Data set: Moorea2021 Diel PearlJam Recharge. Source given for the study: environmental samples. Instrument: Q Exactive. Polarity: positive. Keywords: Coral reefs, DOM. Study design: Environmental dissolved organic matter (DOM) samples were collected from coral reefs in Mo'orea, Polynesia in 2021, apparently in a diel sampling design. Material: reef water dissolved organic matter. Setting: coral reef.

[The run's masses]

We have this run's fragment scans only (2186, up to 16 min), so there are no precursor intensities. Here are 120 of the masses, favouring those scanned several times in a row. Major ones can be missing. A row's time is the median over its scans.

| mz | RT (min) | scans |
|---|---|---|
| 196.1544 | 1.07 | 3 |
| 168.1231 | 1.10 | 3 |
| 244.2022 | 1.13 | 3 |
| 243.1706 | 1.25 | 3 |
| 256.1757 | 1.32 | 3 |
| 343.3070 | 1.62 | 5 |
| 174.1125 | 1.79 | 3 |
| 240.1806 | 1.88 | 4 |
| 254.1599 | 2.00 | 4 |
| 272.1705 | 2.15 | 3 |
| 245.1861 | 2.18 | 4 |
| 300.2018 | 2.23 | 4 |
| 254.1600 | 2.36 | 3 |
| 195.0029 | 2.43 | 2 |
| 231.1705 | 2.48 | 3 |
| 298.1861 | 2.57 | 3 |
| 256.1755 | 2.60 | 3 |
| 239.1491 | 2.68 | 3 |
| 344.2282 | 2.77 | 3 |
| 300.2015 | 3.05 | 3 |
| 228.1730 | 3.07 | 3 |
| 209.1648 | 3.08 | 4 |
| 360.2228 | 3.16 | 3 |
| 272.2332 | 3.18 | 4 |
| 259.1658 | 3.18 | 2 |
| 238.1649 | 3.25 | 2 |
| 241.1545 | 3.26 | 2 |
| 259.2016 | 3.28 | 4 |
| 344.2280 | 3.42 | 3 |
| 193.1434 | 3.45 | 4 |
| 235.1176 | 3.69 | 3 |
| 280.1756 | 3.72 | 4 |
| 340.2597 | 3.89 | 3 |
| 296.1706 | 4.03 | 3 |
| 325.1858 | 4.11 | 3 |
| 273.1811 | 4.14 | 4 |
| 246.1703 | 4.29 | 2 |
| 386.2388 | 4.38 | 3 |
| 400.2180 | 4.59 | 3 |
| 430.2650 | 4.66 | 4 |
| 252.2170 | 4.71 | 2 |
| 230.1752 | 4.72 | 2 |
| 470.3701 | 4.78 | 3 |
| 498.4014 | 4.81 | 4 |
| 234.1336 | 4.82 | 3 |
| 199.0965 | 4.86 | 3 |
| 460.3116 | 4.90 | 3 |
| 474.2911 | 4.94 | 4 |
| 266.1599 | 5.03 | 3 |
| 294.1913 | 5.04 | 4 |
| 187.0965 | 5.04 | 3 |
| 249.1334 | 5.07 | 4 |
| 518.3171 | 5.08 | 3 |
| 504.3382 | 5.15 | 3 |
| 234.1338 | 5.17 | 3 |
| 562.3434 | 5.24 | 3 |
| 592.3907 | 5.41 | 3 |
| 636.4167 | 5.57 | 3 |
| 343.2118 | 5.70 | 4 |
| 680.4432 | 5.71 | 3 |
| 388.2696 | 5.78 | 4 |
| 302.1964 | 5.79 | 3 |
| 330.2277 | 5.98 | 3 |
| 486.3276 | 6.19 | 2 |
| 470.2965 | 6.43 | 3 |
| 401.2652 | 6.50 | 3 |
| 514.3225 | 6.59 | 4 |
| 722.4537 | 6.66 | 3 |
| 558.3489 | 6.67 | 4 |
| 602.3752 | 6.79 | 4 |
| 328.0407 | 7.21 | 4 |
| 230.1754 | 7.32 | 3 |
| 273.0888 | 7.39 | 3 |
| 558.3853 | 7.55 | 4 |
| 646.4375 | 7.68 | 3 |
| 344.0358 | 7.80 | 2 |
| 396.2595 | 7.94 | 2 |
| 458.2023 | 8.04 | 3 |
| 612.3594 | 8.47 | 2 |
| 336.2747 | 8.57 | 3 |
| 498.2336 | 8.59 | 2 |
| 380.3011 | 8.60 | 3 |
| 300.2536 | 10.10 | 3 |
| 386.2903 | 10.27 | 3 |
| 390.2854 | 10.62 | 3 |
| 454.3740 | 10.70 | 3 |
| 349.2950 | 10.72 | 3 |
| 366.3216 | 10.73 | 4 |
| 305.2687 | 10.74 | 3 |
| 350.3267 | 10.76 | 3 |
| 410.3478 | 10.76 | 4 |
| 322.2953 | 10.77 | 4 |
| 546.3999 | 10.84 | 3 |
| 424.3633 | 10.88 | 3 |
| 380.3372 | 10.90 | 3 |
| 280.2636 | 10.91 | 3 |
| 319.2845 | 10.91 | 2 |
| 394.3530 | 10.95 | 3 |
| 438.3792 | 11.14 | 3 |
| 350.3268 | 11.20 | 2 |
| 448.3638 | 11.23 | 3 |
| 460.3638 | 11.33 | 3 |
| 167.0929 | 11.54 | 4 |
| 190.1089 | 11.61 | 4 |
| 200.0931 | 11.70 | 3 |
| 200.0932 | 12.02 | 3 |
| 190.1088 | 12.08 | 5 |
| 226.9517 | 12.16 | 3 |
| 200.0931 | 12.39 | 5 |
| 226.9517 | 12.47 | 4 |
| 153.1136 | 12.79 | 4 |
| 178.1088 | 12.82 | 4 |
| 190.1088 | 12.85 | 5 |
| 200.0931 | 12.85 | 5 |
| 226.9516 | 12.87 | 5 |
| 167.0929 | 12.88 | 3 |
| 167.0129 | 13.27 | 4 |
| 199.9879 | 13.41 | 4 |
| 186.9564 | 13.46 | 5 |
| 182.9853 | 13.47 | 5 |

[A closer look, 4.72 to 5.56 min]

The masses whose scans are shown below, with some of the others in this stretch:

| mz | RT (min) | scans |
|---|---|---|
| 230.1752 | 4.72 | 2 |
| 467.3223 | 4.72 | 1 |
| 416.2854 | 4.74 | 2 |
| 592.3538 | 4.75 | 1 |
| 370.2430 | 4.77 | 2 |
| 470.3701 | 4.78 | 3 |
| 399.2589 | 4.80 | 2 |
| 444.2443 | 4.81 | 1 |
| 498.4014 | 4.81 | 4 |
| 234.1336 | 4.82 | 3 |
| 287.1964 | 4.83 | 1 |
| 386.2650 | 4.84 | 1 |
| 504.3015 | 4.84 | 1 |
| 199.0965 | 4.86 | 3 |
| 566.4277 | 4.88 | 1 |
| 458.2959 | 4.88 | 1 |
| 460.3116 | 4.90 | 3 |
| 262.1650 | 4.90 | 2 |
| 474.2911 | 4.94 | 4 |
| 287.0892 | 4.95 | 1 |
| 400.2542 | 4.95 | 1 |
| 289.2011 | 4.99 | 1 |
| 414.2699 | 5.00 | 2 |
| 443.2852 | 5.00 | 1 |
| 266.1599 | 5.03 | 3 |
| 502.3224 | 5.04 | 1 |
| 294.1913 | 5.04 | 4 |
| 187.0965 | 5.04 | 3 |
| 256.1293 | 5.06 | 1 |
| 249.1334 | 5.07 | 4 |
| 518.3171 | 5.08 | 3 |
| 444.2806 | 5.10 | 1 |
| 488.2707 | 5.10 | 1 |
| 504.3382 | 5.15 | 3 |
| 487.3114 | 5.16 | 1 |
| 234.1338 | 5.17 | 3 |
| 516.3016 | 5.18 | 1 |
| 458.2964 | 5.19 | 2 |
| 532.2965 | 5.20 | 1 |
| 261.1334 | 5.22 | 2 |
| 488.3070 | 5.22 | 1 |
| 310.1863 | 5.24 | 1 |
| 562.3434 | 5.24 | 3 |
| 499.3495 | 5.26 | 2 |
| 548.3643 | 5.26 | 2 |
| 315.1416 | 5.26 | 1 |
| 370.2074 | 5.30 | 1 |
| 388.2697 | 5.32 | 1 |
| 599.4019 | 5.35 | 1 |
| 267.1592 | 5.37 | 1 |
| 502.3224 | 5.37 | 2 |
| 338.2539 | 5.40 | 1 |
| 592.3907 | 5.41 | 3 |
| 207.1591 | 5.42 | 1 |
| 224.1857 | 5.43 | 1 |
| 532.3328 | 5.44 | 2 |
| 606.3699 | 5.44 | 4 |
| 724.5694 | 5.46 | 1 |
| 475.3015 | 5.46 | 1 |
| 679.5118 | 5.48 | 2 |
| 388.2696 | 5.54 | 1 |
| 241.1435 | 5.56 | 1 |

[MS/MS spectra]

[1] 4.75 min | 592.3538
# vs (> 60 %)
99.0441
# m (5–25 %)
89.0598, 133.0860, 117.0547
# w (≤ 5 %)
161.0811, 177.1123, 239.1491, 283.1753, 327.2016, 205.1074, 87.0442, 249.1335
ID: C25H54NO14+; most likely C25H50O14 as [M+NH4]+. No structure assigned. Likely class: Carboxylic acids and derivatives.
Peaks:
- 161.0811 = C7H13O4+
- 133.0860 = C6H13O3+
- 117.0547 = C5H9O3+
- 99.0441 = C5H7O2+
- 89.0598 = C4H9O2+
Possible structures for C25H50O14 [M+NH4]+ (probability):
- O=C(O)CCOCCOCCOCCOCCOCCOCCOCCOCCOCCOCCOCCO 0.09
- COC(=O)COCCOCCOCCOCCOCCOCCOCCOCCOCCOCCOCCO 0.04
- O=C(CCOCCOCCOCCOCCOCCOCCO)OCCOCCOCCOCCOCCO (in silico) 0.03
- other 0.84

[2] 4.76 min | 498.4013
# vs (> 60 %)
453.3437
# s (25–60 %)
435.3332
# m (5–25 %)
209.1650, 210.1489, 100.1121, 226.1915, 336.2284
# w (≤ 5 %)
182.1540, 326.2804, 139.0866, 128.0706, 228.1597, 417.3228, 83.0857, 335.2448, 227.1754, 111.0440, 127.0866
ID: Ion formula probably C25H56NO8+. The call may need more than this one scan.
Peaks:
- 453.3437 = C23H49O8+ (C2H7N lost)
- 435.3332 = C23H47O7+
- 210.1489 = C12H20NO2+
- 182.1540 = C11H20NO+
Possible structures for C25H52O8 [M+NH4]+ (probability):
- CCCCCCCCCCCOCCOCCOCCOCCOCCOCCOCCO 0.29
- other 0.71

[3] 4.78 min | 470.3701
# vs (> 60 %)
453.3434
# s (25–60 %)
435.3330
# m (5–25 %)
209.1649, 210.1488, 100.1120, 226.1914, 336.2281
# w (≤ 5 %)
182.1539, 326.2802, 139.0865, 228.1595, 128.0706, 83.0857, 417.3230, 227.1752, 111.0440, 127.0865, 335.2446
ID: Tentatively O=C1CCCCC(=O)NCCCCCCNC(=O)CCCCC(=O)NCCCCCCN1 (C24H44N4O4, [M+NH4]+). Likely class: Lactams.
Peaks:
- 453.3434 = C24H45N4O4+ (NH3 lost)
- 435.3330 = C24H43N4O3+ (H2O + NH3 lost)
- 226.1914 = C12H24N3O+
- 210.1488 = C12H20NO2+
- 209.1649 = C12H21N2O+
- 182.1539 = C11H20NO+
- 100.1120 = C6H14N+
Possible structures for C24H44N4O4 [M+NH4]+ (probability):
- O=C1CCCCC(=O)NCCCCCCNC(=O)CCCCC(=O)NCCCCCCN1 0.68
- other 0.32

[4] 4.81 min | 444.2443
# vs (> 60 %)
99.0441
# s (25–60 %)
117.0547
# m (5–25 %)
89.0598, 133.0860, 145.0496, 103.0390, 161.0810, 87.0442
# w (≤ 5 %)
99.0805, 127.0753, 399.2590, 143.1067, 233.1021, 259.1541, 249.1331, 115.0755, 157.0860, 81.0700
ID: C18H38NO11+; most likely C18H34O11 as [M+NH4]+. No structure assigned.
Peaks:
- 161.0810 = C7H13O4+
- 145.0496 = C6H9O4+
- 133.0860 = C6H13O3+
- 127.0753 = C7H11O2+
- 117.0547 = C5H9O3+
- 103.0390 = C4H7O3+
- 99.0805 = C6H11O+
- 99.0441 = C5H7O2+
- 89.0598 = C4H9O2+
- 87.0442 = C4H7O2+
Possible structures for C18H34O11 [M+NH4]+ (probability):
- O=C(O)CCOCCOCCOCCOCCOCCOCCOCCC(=O)O 0.12
- other 0.88

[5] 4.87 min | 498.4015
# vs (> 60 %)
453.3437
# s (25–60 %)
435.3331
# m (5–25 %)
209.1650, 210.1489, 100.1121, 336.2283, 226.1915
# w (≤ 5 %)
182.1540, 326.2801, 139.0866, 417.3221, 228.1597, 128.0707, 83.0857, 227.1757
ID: Mass differences fit C2H7N to 453.3437. By mass alone: 100.1121 C6H14N+.

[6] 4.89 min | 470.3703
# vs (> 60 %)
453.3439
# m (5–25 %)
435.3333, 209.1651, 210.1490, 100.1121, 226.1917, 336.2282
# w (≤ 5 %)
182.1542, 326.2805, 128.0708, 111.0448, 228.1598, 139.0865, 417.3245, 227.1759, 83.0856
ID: Tentatively O=C1CCCCC(=O)NCCCCCCNC(=O)CCCCC(=O)NCCCCCCN1 (C24H44N4O4, [M+NH4]+). Likely class: Lactams.
Peaks:
- 453.3439 = C24H45N4O4+ (NH3 lost)
- 435.3333 = C24H43N4O3+ (H2O + NH3 lost)
- 226.1917 = C12H24N3O+
- 210.1490 = C12H20NO2+
- 209.1651 = C12H21N2O+
- 100.1121 = C6H14N+
Possible structures for C24H44N4O4 [M+NH4]+ (probability):
- O=C1CCCCC(=O)NCCCCCCNC(=O)CCCCC(=O)NCCCCCCN1 0.68
- other 0.32

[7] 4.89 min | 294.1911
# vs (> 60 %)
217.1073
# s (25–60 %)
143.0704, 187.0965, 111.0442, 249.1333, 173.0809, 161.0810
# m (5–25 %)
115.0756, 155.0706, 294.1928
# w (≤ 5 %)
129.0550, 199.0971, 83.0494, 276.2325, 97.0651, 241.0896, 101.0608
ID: C13H28NO6+; most likely C13H24O6 as [M+NH4]+. No structure assigned.
Peaks:
- 294.1928 = C13H28NO6+ precursor
- 249.1333 = C11H21O6+ (C2H7N lost)
- 217.1073 = C10H17O5+
- 199.0971 = C10H15O4+
- 161.0810 = C7H13O4+
- 155.0706 = C8H11O3+
- 143.0704 = C7H11O3+
- 129.0550 = C6H9O3+
- 115.0756 = C6H11O2+
- 111.0442 = C6H7O2+
- 83.0494 = C5H7O+

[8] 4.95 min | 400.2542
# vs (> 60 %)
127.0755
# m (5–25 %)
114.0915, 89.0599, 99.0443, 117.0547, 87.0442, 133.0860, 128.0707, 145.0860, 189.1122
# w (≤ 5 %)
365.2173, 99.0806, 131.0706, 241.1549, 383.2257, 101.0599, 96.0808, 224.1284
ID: C17H38NO9+; most likely C17H34O9 as [M+NH4]+. No structure assigned. This scan alone may not settle the call.
Peaks:
- 365.2173 = C17H33O8+ (H2O + NH3 lost)
- 189.1122 = C9H17O4+
- 145.0860 = C7H13O3+
- 133.0860 = C6H13O3+
- 127.0755 = C7H11O2+
- 117.0547 = C5H9O3+
- 99.0806 = C6H11O+
- 99.0443 = C5H7O2+
- 89.0599 = C4H9O2+
- 87.0442 = C4H7O2+
Possible structures for C17H34O9 [M+NH4]+ (probability):
- CCOC(=O)CCOCCOCCOCCOCCOCCOCCO 0.26
- other 0.74

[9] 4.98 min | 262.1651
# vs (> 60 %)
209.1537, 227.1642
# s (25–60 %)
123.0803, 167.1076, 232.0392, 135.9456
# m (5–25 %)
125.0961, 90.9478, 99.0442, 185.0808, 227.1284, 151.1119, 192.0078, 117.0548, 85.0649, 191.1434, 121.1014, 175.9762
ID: The ion is C12H24NO5+. This scan alone may not settle the call. Some main peaks are unassigned, so the spectrum may be mixed.

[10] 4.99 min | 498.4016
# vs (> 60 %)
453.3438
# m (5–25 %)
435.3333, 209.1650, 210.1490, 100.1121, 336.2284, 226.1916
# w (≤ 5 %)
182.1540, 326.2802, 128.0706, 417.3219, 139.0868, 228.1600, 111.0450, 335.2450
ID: Ion formula probably C25H56NO8+. The call may need more than this one scan.
Peaks:
- 453.3438 = C23H49O8+ (C2H7N lost)
- 435.3333 = C23H47O7+
- 210.1490 = C12H20NO2+
Possible structures for C25H52O8 [M+NH4]+ (probability):
- CCCCCCCCCCCOCCOCCOCCOCCOCCOCCOCCO 0.29
- other 0.71

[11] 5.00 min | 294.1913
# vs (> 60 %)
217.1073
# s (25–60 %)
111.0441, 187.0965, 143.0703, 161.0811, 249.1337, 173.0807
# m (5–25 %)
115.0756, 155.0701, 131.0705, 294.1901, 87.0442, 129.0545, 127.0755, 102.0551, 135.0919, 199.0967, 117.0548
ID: C13H28NO6+; most likely C13H24O6 as [M+NH4]+. No structure assigned.
Peaks:
- 294.1901 = C13H28NO6+ precursor
- 249.1337 = C11H21O6+ (C2H7N lost)
- 217.1073 = C10H17O5+
- 199.0967 = C10H15O4+
- 161.0811 = C7H13O4+
- 155.0701 = C8H11O3+
- 143.0703 = C7H11O3+
- 131.0705 = C6H11O3+
- 129.0545 = C6H9O3+
- 127.0755 = C7H11O2+
- 117.0548 = C5H9O3+
- 115.0756 = C6H11O2+
- 111.0441 = C6H7O2+
- 87.0442 = C4H7O2+

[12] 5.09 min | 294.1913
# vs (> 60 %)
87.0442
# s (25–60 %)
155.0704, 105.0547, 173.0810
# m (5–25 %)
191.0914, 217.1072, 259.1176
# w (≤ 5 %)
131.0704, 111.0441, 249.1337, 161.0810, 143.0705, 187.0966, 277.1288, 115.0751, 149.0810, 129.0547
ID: C13H28NO6+; most likely C13H24O6 as [M+NH4]+. No structure assigned.
Peaks:
- 217.1072 = C10H17O5+
- 191.0914 = C8H15O5+
- 155.0704 = C8H11O3+
- 131.0704 = C6H11O3+
- 105.0547 = C4H9O3+
- 87.0442 = C4H7O2+

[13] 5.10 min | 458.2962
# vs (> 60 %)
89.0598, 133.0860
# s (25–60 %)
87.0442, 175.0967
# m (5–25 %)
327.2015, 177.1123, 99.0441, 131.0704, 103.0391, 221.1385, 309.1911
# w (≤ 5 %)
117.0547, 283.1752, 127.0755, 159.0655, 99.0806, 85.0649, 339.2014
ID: C20H44NO10+; most likely C20H40O10 as [M+NH4]+. No structure assigned.
Peaks:
- 327.2015 = C14H31O8+
- 309.1911 = C14H29O7+
- 283.1752 = C12H27O7+
- 221.1385 = C10H21O5+
- 177.1123 = C8H17O4+
- 175.0967 = C8H15O4+
- 133.0860 = C6H13O3+
- 131.0704 = C6H11O3+
- 117.0547 = C5H9O3+
- 103.0391 = C4H7O3+
- 99.0441 = C5H7O2+
- 89.0598 = C4H9O2+
- 87.0442 = C4H7O2+

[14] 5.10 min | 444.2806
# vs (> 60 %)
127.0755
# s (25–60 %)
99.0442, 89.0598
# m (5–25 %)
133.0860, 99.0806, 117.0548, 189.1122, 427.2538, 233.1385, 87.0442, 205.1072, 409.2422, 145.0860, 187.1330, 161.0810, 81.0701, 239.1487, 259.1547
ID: C19H42NO10+; most likely C19H38O10 as [M+NH4]+. No structure assigned.
Peaks:
- 427.2538 = C19H39O10+ (NH3 lost)
- 409.2422 = C19H37O9+ (H2O + NH3 lost)
- 239.1487 = C10H23O6+
- 233.1385 = C11H21O5+
- 205.1072 = C9H17O5+
- 189.1122 = C9H17O4+
- 187.1330 = C10H19O3+
- 161.0810 = C7H13O4+
- 145.0860 = C7H13O3+
- 133.0860 = C6H13O3+
- 127.0755 = C7H11O2+
- 117.0548 = C5H9O3+
- 99.0806 = C6H11O+
- 99.0442 = C5H7O2+
- 89.0598 = C4H9O2+
- 87.0442 = C4H7O2+
- 81.0701 = C6H9+

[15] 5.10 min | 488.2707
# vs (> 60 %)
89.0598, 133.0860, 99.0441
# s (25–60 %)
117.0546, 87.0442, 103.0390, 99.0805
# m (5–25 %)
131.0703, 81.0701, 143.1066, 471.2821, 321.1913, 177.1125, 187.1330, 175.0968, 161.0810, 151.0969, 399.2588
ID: [M+NH4]+ of C20H38O12; a weak lead is O=C(O)CCOCCOCCOCCOCCOCCOCCOCCOCCC(=O)O or something close to it.
Peaks:
- 399.2588 = C18H39O9+ (C2H3NO3 lost)
- 321.1913 = C15H29O7+
- 187.1330 = C10H19O3+
- 177.1125 = C8H17O4+
- 175.0968 = C8H15O4+
- 161.0810 = C7H13O4+
- 151.0969 = C6H15O4+
- 143.1066 = C8H15O2+
- 133.0860 = C6H13O3+
- 131.0703 = C6H11O3+
- 117.0546 = C5H9O3+
- 103.0390 = C4H7O3+
- 99.0805 = C6H11O+
- 99.0441 = C5H7O2+
- 89.0598 = C4H9O2+
- 87.0442 = C4H7O2+
- 81.0701 = C6H9+
Possible structures for C20H38O12 [M+NH4]+ (probability):
- O=C(O)CCOCCOCCOCCOCCOCCOCCOCCOCCC(=O)O 0.14
- O=C(CCC(=O)OCCOCCOCCOCCO)OCCOCCOCCOCCO 0.03
- other 0.83

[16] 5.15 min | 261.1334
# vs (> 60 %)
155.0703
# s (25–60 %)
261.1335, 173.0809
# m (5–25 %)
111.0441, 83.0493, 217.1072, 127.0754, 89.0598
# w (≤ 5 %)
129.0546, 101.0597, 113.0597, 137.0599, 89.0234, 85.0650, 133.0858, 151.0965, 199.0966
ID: Reads as magnesium adduct ion (MgC12H19N3O2+).

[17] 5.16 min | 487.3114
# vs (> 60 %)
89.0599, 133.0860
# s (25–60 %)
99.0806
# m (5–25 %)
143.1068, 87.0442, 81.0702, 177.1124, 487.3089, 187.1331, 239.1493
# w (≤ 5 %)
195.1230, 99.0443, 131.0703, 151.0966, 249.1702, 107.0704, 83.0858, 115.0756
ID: The ion is C22H47O11+. Likely class: Organooxygen compounds.
Peaks:
- 487.3089 = C22H47O11+ precursor
- 239.1493 = C10H23O6+
- 195.1230 = C8H19O5+
- 187.1331 = C10H19O3+
- 177.1124 = C8H17O4+
- 143.1068 = C8H15O2+
- 133.0860 = C6H13O3+
- 131.0703 = C6H11O3+
- 99.0806 = C6H11O+
- 99.0443 = C5H7O2+
- 89.0599 = C4H9O2+
- 87.0442 = C4H7O2+
- 81.0702 = C6H9+

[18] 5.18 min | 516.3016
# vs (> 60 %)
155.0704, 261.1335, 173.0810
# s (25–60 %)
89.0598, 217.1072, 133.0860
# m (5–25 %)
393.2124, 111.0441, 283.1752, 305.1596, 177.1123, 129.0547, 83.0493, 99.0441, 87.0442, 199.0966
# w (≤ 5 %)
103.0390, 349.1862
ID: C22H46NO12+; most likely C22H42O12 as [M+NH4]+. No structure assigned.
Peaks:
- 283.1752 = C12H27O7+
- 261.1335 = C12H21O6+
- 217.1072 = C10H17O5+
- 199.0966 = C10H15O4+
- 177.1123 = C8H17O4+
- 173.0810 = C8H13O4+
- 155.0704 = C8H11O3+
- 133.0860 = C6H13O3+
- 129.0547 = C6H9O3+
- 111.0441 = C6H7O2+
- 103.0390 = C4H7O3+
- 99.0441 = C5H7O2+
- 89.0598 = C4H9O2+
- 87.0442 = C4H7O2+
- 83.0493 = C5H7O+

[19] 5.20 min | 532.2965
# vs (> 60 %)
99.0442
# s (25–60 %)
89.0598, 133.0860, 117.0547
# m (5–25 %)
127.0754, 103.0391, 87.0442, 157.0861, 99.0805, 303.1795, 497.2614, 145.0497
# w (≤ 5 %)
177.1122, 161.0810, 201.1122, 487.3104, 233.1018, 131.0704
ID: C22H46NO13+; most likely C22H42O13 as [M+NH4]+. No structure assigned. Likely class: Carboxylic acids and derivatives.
Peaks:
- 497.2614 = C22H41O12+ (H2O + NH3 lost)
- 201.1122 = C10H17O4+
- 177.1122 = C8H17O4+
- 161.0810 = C7H13O4+
- 157.0861 = C8H13O3+
- 145.0497 = C6H9O4+
- 133.0860 = C6H13O3+
- 127.0754 = C7H11O2+
- 117.0547 = C5H9O3+
- 103.0391 = C4H7O3+
- 99.0805 = C6H11O+
- 99.0442 = C5H7O2+
- 89.0598 = C4H9O2+
- 87.0442 = C4H7O2+
Possible structures for C22H42O13 [M+NH4]+ (probability):
- O=C(O)CCOCCOCCOCCOCCOCCOCCOCCOCCOCCC(=O)O 0.38
- other 0.62

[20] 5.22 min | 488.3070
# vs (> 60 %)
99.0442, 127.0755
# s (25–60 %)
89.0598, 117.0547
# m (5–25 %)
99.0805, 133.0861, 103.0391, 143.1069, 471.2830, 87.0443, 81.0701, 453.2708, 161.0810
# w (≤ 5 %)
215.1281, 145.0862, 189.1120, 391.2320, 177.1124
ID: C21H46NO11+; most likely C21H42O11 as [M+NH4]+. No structure assigned.
Peaks:
- 453.2708 = C21H41O10+ (H2O + NH3 lost)
- 215.1281 = C11H19O4+
- 161.0810 = C7H13O4+
- 145.0862 = C7H13O3+
- 143.1069 = C8H15O2+
- 133.0861 = C6H13O3+
- 127.0755 = C7H11O2+
- 117.0547 = C5H9O3+
- 103.0391 = C4H7O3+
- 99.0805 = C6H11O+
- 99.0442 = C5H7O2+
- 89.0598 = C4H9O2+
- 87.0443 = C4H7O2+
- 81.0701 = C6H9+

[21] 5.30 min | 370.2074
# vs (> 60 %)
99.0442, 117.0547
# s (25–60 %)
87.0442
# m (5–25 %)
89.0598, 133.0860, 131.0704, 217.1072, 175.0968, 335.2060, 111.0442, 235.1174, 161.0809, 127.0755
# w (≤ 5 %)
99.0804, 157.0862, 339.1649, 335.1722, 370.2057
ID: C15H32NO9+; most likely C15H28O9 as [M+NH4]+. No structure assigned.
Peaks:
- 370.2057 = C15H32NO9+ precursor
- 235.1174 = C10H19O6+
- 175.0968 = C8H15O4+
- 161.0809 = C7H13O4+
- 157.0862 = C8H13O3+
- 133.0860 = C6H13O3+
- 131.0704 = C6H11O3+
- 127.0755 = C7H11O2+
- 117.0547 = C5H9O3+
- 111.0442 = C6H7O2+
- 99.0804 = C6H11O+
- 99.0442 = C5H7O2+
- 89.0598 = C4H9O2+
- 87.0442 = C4H7O2+
Possible structures for C15H28O9 [M+NH4]+ (probability):
- COC(=O)CCOCCOCCOCCOCCOCCC(=O)O 0.36
- COC(=O)CCOCCOCCOCCOCCOCC(=O)OC 0.16
- other 0.48

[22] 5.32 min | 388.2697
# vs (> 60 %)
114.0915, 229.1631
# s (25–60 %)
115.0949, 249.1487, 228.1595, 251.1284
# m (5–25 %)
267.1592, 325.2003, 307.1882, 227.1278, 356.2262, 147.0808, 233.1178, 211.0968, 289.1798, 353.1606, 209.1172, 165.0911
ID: Ion formula probably C20H38NO6+. This scan alone may not settle the call.

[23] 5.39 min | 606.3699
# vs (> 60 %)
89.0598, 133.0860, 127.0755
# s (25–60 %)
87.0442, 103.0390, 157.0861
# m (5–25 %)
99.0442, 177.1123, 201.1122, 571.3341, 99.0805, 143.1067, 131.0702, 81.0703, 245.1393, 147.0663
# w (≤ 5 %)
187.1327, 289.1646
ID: C26H56NO14+; most likely C26H52O14 as [M+NH4]+. No structure assigned.
Peaks:
- 571.3341 = C26H51O13+ (H2O + NH3 lost)
- 289.1646 = C14H25O6+
- 245.1393 = C12H21O5+
- 201.1122 = C10H17O4+
- 187.1327 = C10H19O3+
- 177.1123 = C8H17O4+
- 157.0861 = C8H13O3+
- 147.0663 = C6H11O4+
- 143.1067 = C8H15O2+
- 133.0860 = C6H13O3+
- 131.0702 = C6H11O3+
- 127.0755 = C7H11O2+
- 103.0390 = C4H7O3+
- 99.0805 = C6H11O+
- 99.0442 = C5H7O2+
- 89.0598 = C4H9O2+
- 87.0442 = C4H7O2+
- 81.0703 = C6H9+

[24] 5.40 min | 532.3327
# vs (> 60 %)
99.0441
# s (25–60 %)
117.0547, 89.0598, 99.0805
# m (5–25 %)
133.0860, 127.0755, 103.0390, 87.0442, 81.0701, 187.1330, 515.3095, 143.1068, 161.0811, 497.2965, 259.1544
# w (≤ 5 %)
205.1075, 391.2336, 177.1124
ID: C23H50NO12+; most likely C23H46O12 as [M+NH4]+. No structure assigned.
Peaks:
- 497.2965 = C23H45O11+ (H2O + NH3 lost)
- 259.1544 = C13H23O5+
- 205.1075 = C9H17O5+
- 187.1330 = C10H19O3+
- 161.0811 = C7H13O4+
- 143.1068 = C8H15O2+
- 133.0860 = C6H13O3+
- 127.0755 = C7H11O2+
- 117.0547 = C5H9O3+
- 103.0390 = C4H7O3+
- 99.0805 = C6H11O+
- 99.0441 = C5H7O2+
- 89.0598 = C4H9O2+
- 87.0442 = C4H7O2+
- 81.0701 = C6H9+

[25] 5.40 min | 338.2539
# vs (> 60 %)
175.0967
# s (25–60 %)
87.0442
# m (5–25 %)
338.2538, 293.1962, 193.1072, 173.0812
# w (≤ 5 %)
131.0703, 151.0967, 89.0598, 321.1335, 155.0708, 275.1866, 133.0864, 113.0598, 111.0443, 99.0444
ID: The ion is C16H36NO6+.
Peaks:
- 338.2538 = C16H36NO6+ precursor
- 293.1962 = C14H29O6+ (C2H7N lost)
- 193.1072 = C8H17O5+
- 175.0967 = C8H15O4+
- 173.0812 = C8H13O4+
- 87.0442 = C4H7O2+

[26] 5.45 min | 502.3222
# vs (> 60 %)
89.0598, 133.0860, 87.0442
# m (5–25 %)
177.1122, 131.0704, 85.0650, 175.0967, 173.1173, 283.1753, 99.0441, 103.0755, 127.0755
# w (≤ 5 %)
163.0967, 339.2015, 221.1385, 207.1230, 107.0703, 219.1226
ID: The ion is C22H48NO11+.
Peaks:
- 283.1753 = C12H27O7+
- 177.1122 = C8H17O4+
- 175.0967 = C8H15O4+
- 173.1173 = C9H17O3+
- 133.0860 = C6H13O3+
- 131.0704 = C6H11O3+
- 127.0755 = C7H11O2+
- 103.0755 = C5H11O2+
- 99.0441 = C5H7O2+
- 89.0598 = C4H9O2+
- 87.0442 = C4H7O2+
- 85.0650 = C5H9O+
Possible structures (probability):
- NCCOCCOCCOCCOCCOCCOCCOCCOCCOCCOCCO as [M+H]+ 0.14
- C=COCCOCCOCCOCCOCCOCCOCCOCCOCCOCCO as [M+NH4]+ 0.14
- 1,4,7,10,13,16,19,22,25,28,31-undecaoxacyclotritriacontane, C1COCCOCCOCCOCCOCCOCCOCCOCCOCCOCCO1 as [M+NH4]+ 0.06
- CC(C)(C)OC(=O)COCCOCCOCCOCCOCCOCCOCCOCCO as [M+NH4]+ 0.03
- other 0.63

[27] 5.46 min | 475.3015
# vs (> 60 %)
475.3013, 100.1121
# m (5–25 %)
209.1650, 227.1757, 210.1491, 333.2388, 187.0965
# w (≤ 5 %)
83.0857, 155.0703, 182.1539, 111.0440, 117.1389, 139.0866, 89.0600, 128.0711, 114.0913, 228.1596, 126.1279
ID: Candidate ion formulas, none certain: C23H43N2O8+, score 0.54. Assuming C23H43N2O8+: fragments: 333.2388 C16H33N2O5+, 227.1757 C12H23N2O2+, 210.1491 C12H20NO2+, 209.1650 C12H21N2O+, 187.0965 C9H15O4+, 155.0703 C8H11O3+, 100.1121 C6H14N+, 83.0857 C6H11+.

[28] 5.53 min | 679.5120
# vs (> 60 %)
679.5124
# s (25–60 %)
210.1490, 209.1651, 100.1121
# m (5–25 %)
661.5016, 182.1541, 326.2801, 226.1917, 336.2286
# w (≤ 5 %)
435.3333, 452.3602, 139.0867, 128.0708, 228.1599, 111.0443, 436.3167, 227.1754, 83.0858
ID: [M+H]+ of C36H66N6O6; a weak lead is O=C1CCCCC(=O)NCCCCCCNC(=O)CCCCC(=O)NCCCCCCNC(=O)CCCCC(=O)NCCCCCCN1 or something close to it. Likely class: Lactams.
Peaks:
- 679.5124 = C36H67N6O6+ precursor
- 661.5016 = C36H65N6O5+ (H2O lost)
- 452.3602 = C24H46N5O3+
- 436.3167 = C24H42N3O4+
- 435.3333 = C24H43N4O3+
- 336.2286 = C18H30N3O3+
- 326.2801 = C18H36N3O2+
- 228.1599 = C12H22NO3+
- 227.1754 = C12H23N2O2+
- 226.1917 = C12H24N3O+
- 210.1490 = C12H20NO2+
- 209.1651 = C12H21N2O+
- 182.1541 = C11H20NO+
- 139.0867 = C7H11N2O+
- 128.0708 = C6H10NO2+
- 111.0443 = C6H7O2+
- 100.1121 = C6H14N+
- 83.0858 = C6H11+
Possible structures for C36H66N6O6 [M+H]+ (probability):
- O=C1CCCCC(=O)NCCCCCCNC(=O)CCCCC(=O)NCCCCCCNC(=O)CCCCC(=O)NCCCCCCN1 0.35
- other 0.65

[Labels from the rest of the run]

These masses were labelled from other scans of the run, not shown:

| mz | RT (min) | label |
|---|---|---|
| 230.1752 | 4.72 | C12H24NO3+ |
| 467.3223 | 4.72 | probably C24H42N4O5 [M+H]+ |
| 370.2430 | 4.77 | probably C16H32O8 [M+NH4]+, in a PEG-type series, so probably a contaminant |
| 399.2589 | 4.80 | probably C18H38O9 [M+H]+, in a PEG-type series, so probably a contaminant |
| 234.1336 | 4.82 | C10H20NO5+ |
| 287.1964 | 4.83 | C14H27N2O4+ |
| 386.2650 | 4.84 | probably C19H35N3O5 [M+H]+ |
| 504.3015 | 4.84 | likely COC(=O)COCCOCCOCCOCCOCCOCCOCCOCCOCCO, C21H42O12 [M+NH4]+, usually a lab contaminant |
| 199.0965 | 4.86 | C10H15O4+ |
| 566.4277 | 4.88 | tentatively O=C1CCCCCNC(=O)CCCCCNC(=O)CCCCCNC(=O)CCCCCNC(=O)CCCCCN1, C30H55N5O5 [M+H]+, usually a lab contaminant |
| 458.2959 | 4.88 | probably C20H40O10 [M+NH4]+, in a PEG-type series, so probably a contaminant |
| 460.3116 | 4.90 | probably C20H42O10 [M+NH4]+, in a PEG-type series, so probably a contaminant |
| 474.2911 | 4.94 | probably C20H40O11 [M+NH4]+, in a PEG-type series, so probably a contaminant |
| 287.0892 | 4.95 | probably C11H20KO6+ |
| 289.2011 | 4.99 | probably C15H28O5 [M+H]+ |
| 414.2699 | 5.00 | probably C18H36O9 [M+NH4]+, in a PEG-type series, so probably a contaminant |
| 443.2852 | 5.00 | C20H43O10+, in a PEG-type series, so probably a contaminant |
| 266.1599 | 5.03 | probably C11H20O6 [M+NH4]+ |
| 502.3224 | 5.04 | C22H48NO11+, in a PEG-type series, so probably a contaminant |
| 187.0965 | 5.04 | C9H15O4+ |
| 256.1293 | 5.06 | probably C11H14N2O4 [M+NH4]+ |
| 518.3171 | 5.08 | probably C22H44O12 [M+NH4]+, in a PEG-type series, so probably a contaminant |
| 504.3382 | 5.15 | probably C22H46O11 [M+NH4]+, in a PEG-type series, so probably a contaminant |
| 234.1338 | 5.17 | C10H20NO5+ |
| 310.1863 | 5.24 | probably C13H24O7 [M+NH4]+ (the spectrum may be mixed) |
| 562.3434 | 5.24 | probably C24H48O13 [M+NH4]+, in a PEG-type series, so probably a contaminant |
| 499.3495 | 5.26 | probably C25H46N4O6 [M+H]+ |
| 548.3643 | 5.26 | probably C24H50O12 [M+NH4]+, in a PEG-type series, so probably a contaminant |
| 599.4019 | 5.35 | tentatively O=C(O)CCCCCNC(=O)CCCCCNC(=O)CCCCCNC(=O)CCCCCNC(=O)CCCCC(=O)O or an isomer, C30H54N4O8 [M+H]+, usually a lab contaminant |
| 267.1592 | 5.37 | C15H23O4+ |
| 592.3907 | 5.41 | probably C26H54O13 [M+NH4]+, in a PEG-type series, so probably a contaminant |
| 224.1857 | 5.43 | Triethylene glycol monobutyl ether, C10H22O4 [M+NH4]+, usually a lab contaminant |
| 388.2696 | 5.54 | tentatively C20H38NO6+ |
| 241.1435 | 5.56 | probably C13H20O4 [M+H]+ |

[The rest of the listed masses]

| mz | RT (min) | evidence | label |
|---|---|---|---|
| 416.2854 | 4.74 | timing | probably [M+NH4]+ of the molecule that gives 399.2589 (C18H38O9), in a PEG-type series, so probably a contaminant |
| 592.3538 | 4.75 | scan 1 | probably C25H50O14 [M+NH4]+, in a PEG-type series, so probably a contaminant |
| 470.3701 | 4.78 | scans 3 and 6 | tentatively O=C1CCCCC(=O)NCCCCCCNC(=O)CCCCC(=O)NCCCCCCN1, C24H44N4O4 [M+NH4]+, usually a lab contaminant |
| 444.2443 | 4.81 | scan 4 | probably C18H34O11 [M+NH4]+, in a PEG-type series, so probably a contaminant |
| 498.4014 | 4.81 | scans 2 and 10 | tentatively C25H56NO8+ |
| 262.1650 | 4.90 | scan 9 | probably C12H24NO5+ (the spectrum may be mixed) |
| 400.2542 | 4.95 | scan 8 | probably C17H34O9 [M+NH4]+, in a PEG-type series, so probably a contaminant |
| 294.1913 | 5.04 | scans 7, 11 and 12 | probably C13H24O6 [M+NH4]+ |
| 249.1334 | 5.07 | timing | probably [M+H]+ of the molecule that gives 266.1599 (C11H20O6) |
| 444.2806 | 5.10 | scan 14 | probably C19H38O10 [M+NH4]+, in a PEG-type series, so probably a contaminant |
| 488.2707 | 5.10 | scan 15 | tentatively O=C(O)CCOCCOCCOCCOCCOCCOCCOCCOCCC(=O)O or an isomer, C20H38O12 [M+NH4]+, usually a lab contaminant |
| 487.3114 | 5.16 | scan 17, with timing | probably [M+H]+ of the molecule that gives 504.3382 (C22H46O11), in a PEG-type series, so probably a contaminant |
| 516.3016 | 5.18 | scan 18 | probably C22H42O12 [M+NH4]+ |
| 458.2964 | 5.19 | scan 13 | probably C20H40O10 [M+NH4]+, in a PEG-type series, so probably a contaminant |
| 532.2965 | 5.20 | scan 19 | probably C22H42O13 [M+NH4]+, in a PEG-type series, so probably a contaminant |
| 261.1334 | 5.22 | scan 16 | probably a magnesium adduct ion |
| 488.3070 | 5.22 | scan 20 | probably C21H42O11 [M+NH4]+, in a PEG-type series, so probably a contaminant |
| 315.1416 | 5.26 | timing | probably [M+Na]+ of the molecule that gives 310.1863 (C13H24O7) |
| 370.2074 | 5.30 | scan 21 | probably C15H28O9 [M+NH4]+ |
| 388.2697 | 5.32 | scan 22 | tentatively C20H38NO6+ |
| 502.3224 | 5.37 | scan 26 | C22H48NO11+, in a PEG-type series, so probably a contaminant |
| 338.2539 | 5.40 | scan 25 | C16H36NO6+ |
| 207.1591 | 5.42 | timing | probably [M+H]+ of the molecule that gives 224.1857 (Triethylene glycol monobutyl ether), usually a lab contaminant |
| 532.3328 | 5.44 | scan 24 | probably C23H46O12 [M+NH4]+, in a PEG-type series, so probably a contaminant |
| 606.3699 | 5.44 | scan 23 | probably C26H52O14 [M+NH4]+ |
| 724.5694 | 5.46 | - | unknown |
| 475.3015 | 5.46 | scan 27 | unknown |
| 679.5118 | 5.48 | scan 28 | tentatively O=C1CCCCC(=O)NCCCCCCNC(=O)CCCCC(=O)NCCCCCCNC(=O)CCCCC(=O)NCCCCCCN1 or an isomer, C36H66N6O6 [M+H]+, usually a lab contaminant |

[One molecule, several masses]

- At 4.80 min, 2 masses probably come from one molecule, C18H38O9, in a PEG-type series, so probably a contaminant: 399.2589 [M+H]+ and 416.2854 [M+NH4]+.
- At 5.03 min, 2 masses probably come from one molecule, C11H20O6: 266.1599 [M+NH4]+ and 249.1334 [M+H]+.
- At 5.15 min, 2 masses probably come from one molecule, C22H46O11, in a PEG-type series, so probably a contaminant: 504.3382 [M+NH4]+ and 487.3114 [M+H]+.
- At 5.24 min, 2 masses probably come from one molecule, C13H24O7: 310.1863 [M+NH4]+ and 315.1416 [M+Na]+.
- At 5.43 min, 2 masses probably come from one molecule, Triethylene glycol monobutyl ether (C10H22O4), usually a lab contaminant: 224.1857 [M+NH4]+ and 207.1591 [M+H]+.